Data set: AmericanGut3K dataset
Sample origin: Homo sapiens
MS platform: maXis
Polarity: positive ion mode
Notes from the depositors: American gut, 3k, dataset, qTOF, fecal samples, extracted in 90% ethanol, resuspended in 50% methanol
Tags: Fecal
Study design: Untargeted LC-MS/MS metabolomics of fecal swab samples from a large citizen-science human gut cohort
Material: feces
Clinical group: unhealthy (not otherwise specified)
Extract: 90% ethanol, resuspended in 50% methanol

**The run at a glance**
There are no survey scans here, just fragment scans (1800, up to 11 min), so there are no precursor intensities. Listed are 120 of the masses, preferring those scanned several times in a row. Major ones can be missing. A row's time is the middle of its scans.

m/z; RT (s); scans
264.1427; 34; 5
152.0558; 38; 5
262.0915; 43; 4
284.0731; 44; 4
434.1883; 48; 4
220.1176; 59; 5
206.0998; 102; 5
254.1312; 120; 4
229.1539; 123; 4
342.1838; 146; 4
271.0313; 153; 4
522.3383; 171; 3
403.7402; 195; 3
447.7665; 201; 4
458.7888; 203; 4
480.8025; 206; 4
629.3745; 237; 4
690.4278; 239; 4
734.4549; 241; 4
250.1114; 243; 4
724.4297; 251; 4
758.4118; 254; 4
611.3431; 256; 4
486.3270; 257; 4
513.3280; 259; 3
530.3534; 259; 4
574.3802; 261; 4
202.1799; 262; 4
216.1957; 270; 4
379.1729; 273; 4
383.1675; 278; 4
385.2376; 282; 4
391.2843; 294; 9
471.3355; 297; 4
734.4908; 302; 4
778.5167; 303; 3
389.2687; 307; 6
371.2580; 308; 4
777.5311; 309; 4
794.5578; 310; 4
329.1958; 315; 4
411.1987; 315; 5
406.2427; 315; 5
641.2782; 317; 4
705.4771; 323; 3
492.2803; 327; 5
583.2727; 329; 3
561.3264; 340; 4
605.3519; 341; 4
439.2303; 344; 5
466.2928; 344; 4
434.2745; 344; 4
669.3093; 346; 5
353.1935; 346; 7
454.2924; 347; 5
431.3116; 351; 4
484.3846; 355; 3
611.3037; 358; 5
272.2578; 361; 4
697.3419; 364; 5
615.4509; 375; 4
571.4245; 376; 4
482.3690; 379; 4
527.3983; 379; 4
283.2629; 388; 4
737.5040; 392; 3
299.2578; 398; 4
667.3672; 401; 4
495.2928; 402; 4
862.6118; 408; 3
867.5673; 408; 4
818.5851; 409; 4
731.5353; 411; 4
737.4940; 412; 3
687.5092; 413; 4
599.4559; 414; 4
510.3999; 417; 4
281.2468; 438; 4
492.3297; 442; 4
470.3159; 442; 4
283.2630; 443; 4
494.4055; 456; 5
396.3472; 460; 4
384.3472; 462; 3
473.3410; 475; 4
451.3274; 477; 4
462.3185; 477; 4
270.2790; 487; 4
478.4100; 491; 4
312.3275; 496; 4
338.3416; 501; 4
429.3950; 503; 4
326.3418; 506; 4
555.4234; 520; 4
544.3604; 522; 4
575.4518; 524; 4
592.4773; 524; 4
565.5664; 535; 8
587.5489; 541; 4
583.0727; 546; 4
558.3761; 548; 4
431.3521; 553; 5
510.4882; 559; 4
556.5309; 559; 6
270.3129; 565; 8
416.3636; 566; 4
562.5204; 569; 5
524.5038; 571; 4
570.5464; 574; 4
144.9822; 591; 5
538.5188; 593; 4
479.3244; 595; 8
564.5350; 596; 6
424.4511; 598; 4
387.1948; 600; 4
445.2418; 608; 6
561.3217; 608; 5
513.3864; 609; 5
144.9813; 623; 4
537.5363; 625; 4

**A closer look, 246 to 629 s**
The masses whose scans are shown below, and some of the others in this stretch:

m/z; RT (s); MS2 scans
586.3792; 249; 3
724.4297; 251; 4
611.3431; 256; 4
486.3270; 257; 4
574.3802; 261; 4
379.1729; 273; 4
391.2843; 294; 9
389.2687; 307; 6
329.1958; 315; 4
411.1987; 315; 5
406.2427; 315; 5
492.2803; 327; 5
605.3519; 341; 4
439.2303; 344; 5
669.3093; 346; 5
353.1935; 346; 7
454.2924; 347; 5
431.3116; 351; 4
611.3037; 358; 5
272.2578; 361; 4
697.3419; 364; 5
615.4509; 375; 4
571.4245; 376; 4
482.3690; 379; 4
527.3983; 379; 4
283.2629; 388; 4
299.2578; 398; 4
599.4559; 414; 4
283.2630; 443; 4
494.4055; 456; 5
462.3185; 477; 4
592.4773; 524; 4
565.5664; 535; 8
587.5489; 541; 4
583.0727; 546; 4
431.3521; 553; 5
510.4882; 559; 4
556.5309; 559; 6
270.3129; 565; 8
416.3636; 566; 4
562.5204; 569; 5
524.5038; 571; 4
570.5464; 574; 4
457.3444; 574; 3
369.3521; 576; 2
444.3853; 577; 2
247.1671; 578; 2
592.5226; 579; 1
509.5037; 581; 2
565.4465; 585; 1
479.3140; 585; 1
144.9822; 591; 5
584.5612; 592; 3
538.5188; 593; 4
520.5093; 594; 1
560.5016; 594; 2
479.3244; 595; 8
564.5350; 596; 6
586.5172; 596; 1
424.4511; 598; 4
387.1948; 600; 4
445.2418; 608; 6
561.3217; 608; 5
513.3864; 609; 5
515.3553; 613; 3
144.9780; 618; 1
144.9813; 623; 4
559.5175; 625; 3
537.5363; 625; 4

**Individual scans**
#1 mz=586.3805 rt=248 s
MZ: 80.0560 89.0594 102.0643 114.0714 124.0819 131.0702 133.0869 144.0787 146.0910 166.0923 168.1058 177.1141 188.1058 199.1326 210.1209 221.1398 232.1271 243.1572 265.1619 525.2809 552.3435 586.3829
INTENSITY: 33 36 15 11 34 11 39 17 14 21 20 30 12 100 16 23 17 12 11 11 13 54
Low-mass fragments fit 131.0702 C6H11O3+, 89.0594 C4H9O2+. Often a marker: 89.0594 (polyethylene glycol unit); isomers are possible. Formula: undetermined. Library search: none.

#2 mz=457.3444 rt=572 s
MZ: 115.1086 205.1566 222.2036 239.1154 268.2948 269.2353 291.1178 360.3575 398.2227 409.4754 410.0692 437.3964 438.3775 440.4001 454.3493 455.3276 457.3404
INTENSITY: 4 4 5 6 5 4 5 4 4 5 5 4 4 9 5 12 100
Ion formula probably C28H45N2O3+. A better scan would help confirm this.

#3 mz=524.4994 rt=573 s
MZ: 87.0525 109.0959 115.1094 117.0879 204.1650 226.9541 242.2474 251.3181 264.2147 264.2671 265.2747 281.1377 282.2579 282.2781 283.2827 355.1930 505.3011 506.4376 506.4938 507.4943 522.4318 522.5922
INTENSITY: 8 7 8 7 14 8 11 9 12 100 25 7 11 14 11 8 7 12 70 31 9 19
Formula: undetermined. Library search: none.

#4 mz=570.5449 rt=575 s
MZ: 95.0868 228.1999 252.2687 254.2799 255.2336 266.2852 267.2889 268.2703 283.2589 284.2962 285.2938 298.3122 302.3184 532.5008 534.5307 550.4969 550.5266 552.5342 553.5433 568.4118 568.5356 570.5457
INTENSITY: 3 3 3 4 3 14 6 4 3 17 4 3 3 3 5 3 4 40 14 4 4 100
Likely the lipid Cer 35:0;O3 (C35H71NO4, [M+H]+).
Fragment ions: 252.2687 = C17H34N+; 552.5342 = C35H70NO3+ loss of H2O; 570.5457 = C35H72NO4+ (precursor)

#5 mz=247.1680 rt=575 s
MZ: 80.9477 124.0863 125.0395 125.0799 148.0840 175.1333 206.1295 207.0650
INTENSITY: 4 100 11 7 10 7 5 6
Ion formula probably C12H19N6+. A better scan would help confirm this.
Fragment ions: 124.0863 = C6H10N3+

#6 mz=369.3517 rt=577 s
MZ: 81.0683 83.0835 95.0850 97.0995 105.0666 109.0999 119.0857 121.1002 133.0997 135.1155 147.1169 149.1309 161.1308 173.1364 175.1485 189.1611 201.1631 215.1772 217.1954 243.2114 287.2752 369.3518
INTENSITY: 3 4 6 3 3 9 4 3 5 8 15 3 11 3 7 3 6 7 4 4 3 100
[M+H-H2O]+ of C27H46O; probably Cholesterol, CC(C)CCCC(C)C1CCC2C3CC=C4CC(O)CCC4(C)C3CCC12C or a near isomer. A better scan would help confirm this.
Fragment ions: 95.0850 = C7H11+; 109.0999 = C8H13+; 119.0857 = C9H11+; 121.1002 = C9H13+; 135.1155 = C10H15+; 147.1169 = C11H15+; 175.1485 = C13H19+; 201.1631 = C15H21+; 217.1954 = C16H25+; 243.2114 = C18H27+; 369.3518 = C27H45+ (precursor)
Chance of each structure: Cholesterol, CC(C)CCCC(C)C1CCC2C3CC=C4CC(O)CCC4(C)C3CCC12C as [M+H-H2O]+ (0.39); CCCCCCC(C)C1CCC2C3CC=C4CC(O)CCC4(C)C3CCC12C as [M+H-H2O]+ (0.07); CC(C)CCCC(C)C1CCC2C3CC(O)C4=CCCCC4(C)C3CCC12C as [M+H-H2O]+ (0.06); 5-beta-cholestan-3-beta,6-beta-diol, CC(C)CCCC(C)C1CCC2C3CC(O)C4CC(O)CCC4(C)C3CCC12C as [M+H-2H2O]+ (0.06); not listed (0.42)

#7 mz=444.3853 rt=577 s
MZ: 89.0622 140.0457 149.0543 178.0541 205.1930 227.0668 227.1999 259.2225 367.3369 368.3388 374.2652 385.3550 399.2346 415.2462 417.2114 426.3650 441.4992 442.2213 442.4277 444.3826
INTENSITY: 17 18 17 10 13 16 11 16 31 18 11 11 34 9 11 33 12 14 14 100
Ion formula probably C29H50NO2+. A better scan would help confirm this.

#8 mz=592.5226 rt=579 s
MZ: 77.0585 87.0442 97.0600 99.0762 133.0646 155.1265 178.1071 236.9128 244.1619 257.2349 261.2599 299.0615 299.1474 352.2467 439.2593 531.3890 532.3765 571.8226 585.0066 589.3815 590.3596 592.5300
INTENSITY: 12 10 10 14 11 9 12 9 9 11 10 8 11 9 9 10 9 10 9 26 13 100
Low-mass fragments fit 87.0442 C4H7O2+, 77.0585 C3H9O2+. Formula: undetermined. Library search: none.

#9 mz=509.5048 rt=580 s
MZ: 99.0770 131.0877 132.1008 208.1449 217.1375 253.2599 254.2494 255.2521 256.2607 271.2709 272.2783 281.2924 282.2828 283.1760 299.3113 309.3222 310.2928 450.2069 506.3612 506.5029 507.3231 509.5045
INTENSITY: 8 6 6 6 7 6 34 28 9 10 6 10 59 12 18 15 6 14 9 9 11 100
Ion formula probably C32H65N2O2+. A better scan would help confirm this.

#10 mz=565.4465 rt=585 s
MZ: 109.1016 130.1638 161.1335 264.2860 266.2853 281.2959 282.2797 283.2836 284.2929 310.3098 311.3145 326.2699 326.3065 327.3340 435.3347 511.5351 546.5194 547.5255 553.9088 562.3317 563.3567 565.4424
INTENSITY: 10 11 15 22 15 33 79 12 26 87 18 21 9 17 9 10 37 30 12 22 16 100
Ion formula probably C32H62NaO6+. This ion alone may not settle the call. Some main peaks are unassigned, so the spectrum may be mixed.

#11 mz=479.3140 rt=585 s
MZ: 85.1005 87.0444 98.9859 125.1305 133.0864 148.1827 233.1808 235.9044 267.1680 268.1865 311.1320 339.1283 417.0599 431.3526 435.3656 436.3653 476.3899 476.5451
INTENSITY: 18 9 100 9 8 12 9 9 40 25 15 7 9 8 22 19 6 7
Low-mass fragments fit 133.0864 C6H13O3+, 87.0444 C4H7O2+, 85.1005 C6H13+. Formula: undetermined. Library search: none.

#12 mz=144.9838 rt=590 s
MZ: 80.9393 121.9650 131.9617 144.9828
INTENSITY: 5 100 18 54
Ion formula probably C5H2N2NaS+. A better scan would help confirm this. Some main peaks are unassigned, so the spectrum may be mixed.

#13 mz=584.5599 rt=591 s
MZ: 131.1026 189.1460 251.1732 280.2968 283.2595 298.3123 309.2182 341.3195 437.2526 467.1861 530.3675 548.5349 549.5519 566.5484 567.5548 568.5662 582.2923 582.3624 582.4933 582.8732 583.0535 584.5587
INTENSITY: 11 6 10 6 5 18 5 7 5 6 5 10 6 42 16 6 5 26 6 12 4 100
Ion formula probably C36H74NO4+.

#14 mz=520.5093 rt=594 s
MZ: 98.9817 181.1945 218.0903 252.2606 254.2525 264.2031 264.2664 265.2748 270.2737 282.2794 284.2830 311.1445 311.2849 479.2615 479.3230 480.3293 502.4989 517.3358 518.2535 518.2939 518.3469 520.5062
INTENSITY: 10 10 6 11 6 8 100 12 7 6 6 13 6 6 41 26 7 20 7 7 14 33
Ion formula C34H66NO2+; adduct and structure open.

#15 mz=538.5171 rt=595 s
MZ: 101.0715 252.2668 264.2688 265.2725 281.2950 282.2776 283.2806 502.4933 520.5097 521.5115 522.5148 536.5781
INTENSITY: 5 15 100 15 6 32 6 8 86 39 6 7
The fragments point to ceramide: Cer 18:1;O2/16:0, C34H67NO3, [M+H]+.
Fragment ions: 252.2668 = C17H34N+; 264.2688 = C18H34N+; 282.2776 = C18H36NO+; 520.5097 = C34H66NO2+ loss of H2O

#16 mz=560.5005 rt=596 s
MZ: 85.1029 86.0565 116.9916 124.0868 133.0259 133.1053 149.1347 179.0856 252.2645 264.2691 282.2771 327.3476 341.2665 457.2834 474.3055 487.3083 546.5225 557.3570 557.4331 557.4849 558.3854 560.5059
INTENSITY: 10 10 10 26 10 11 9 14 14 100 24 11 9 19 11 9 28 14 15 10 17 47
Appears at about the same time as scan 15, and together they fit one molecule, C34H67NO3, as [M+H]+ there and [M+Na]+ here. Without that clue: Ion formula C36H66NO3+; adduct and structure open. A better scan would help confirm this.

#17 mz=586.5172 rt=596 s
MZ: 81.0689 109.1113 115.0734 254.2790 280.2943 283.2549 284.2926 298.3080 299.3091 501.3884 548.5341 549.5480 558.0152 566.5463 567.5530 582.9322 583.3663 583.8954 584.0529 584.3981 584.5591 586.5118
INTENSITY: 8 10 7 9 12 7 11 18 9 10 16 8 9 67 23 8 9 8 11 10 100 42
Ion formula probably C38H68NO3+. A better scan would help confirm this. Some main peaks are unassigned, so the spectrum may be mixed.

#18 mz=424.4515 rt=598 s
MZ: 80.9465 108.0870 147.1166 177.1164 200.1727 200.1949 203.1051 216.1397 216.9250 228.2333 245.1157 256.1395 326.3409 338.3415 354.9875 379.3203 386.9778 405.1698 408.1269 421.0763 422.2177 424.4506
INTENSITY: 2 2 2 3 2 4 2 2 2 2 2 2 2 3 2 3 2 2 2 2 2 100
Ion formula probably C28H58NO+. A better scan would help confirm this.

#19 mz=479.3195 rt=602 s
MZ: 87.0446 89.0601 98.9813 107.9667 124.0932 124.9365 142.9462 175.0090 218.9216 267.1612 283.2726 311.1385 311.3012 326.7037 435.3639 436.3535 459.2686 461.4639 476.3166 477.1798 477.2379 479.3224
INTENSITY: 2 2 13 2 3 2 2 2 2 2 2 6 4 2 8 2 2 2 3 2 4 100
Low-mass fragments fit 89.0601 C4H9O2+, 87.0446 C4H7O2+. Formula: undetermined. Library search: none.

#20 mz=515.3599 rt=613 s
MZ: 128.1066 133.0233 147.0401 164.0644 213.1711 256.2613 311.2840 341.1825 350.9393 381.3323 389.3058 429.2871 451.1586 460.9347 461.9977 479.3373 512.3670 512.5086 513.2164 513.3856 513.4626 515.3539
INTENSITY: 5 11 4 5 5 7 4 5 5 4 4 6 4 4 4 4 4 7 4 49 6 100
Ion formula probably C28H51O8+. A better scan would help confirm this.

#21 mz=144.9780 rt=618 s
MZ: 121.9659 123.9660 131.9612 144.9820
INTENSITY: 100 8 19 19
Reads as inorganic or metal-containing ion.

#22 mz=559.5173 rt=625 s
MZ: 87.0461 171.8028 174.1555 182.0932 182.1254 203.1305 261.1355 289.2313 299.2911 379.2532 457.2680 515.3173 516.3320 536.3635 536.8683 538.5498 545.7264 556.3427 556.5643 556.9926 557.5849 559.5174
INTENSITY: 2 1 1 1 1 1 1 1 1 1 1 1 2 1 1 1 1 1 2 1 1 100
Ion formula probably C34H68N2NaO2+. This ion alone may not settle the call.

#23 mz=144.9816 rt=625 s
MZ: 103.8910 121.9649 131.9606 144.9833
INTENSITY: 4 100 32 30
Reads as inorganic or metal-containing ion.

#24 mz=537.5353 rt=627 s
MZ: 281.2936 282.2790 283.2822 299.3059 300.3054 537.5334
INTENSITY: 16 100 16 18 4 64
[M+H]+ of C34H68N2O2; a weak lead is N-[2-(hexadecanoylamino)ethyl]hexadecanamide, CCCCCCCCCCCCCCCC(=O)NCCNC(=O)CCCCCCCCCCCCCCC or something close to it. Likely class: Fatty Acyls.
Fragment ions: 281.2936 = C18H37N2+; 282.2790 = C18H36NO+; 299.3059 = C18H39N2O+; 537.5334 = C34H69N2O2+ (precursor)

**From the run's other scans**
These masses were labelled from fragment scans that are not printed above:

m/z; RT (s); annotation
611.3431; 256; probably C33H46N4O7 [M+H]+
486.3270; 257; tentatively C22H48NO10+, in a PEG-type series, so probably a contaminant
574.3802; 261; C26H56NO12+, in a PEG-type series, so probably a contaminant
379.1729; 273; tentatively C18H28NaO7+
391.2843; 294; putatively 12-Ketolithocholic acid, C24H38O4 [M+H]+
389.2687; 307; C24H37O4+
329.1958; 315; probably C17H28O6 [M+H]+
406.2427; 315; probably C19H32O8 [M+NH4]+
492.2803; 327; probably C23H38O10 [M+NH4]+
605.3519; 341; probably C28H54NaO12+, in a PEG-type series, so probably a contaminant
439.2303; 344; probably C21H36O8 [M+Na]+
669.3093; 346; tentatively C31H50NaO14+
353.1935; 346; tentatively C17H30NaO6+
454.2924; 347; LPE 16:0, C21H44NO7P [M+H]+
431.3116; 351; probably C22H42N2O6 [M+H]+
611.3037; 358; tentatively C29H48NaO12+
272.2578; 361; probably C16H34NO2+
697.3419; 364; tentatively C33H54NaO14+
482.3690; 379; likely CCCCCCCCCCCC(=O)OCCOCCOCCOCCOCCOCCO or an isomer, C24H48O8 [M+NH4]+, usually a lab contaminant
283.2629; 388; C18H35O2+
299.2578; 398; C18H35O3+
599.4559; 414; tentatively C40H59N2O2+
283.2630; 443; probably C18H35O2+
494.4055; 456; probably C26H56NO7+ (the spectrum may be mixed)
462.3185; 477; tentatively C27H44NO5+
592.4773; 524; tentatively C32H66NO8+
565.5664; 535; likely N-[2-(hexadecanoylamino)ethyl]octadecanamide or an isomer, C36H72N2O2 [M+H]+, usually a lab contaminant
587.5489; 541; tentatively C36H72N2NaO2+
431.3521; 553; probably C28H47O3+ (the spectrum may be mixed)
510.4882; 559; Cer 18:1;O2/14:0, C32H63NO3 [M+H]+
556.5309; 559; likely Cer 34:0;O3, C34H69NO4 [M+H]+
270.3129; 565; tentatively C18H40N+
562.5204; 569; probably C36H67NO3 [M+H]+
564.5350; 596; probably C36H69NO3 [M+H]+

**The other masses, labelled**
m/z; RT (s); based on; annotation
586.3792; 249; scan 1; not assigned
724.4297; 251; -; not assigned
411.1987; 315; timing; probably [M+Na]+ of the molecule that gives 406.2427 (C19H32O8)
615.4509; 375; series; probably an ethoxylated polymer, in a series 44.026 Da apart in neutral mass
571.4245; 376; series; probably an ethoxylated polymer, in a series 44.026 Da apart in neutral mass
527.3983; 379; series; probably an ethoxylated polymer, in a series 44.026 Da apart in neutral mass
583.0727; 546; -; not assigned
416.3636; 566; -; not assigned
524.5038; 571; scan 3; not assigned
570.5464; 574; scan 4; likely Cer 35:0;O3, C35H71NO4 [M+H]+
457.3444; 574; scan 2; tentatively C28H45N2O3+
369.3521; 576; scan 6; likely Cholesterol or an isomer, C27H46O [M+H-H2O]+
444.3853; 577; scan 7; tentatively C29H50NO2+
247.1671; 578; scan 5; tentatively C12H19N6+
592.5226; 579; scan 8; not assigned
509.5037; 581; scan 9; tentatively C32H65N2O2+
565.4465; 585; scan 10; tentatively C32H62NaO6+ (the spectrum may be mixed)
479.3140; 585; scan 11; not assigned
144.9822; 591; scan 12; tentatively C5H2N2NaS+ (the spectrum may be mixed)
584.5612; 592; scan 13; tentatively C36H74NO4+
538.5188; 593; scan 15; Cer 18:1;O2/16:0, C34H67NO3 [M+H]+
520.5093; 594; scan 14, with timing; probably [M+H-H2O]+ of the molecule that gives 538.5188 (Cer 18:1;O2/16:0)
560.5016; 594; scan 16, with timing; probably C36H66NO3+, though it may just be [M+Na]+ of the molecule that gives 538.5188 (Cer 18:1;O2/16:0)
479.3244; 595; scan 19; not assigned
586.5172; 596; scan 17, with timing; tentatively C38H68NO3+ (the spectrum may be mixed), though it may just be [M+Na]+ of the molecule that gives 564.5350 (C36H69NO3)
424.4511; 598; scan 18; tentatively C28H58NO+
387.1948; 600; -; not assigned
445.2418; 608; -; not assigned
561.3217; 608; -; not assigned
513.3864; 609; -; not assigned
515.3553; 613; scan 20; tentatively C28H51O8+
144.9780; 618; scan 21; probably an inorganic or metal-containing ion
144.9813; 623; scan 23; probably an inorganic or metal-containing ion
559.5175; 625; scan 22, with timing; probably [M+Na]+ of the molecule that gives 537.5363 (tentatively N-[2-(hexadecanoylamino)ethyl]hexadecanamide or an isomer), usually a lab contaminant
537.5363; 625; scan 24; tentatively N-[2-(hexadecanoylamino)ethyl]hexadecanamide or an isomer, C34H68N2O2 [M+H]+, usually a lab contaminant

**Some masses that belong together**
- At 315 s, 2 masses probably come from one molecule, C19H32O8: 406.2427 [M+NH4]+ and 411.1987 [M+Na]+.
- At 593 s, 2 masses probably come from one molecule, Cer 18:1;O2/16:0 (C34H67NO3): 538.5188 [M+H]+ and 520.5093 [M+H-H2O]+.
- At 625 s, 2 masses probably come from one molecule, tentatively N-[2-(hexadecanoylamino)ethyl]hexadecanamide or an isomer (C34H68N2O2), usually a lab contaminant: 537.5363 [M+H]+ and 559.5175 [M+Na]+.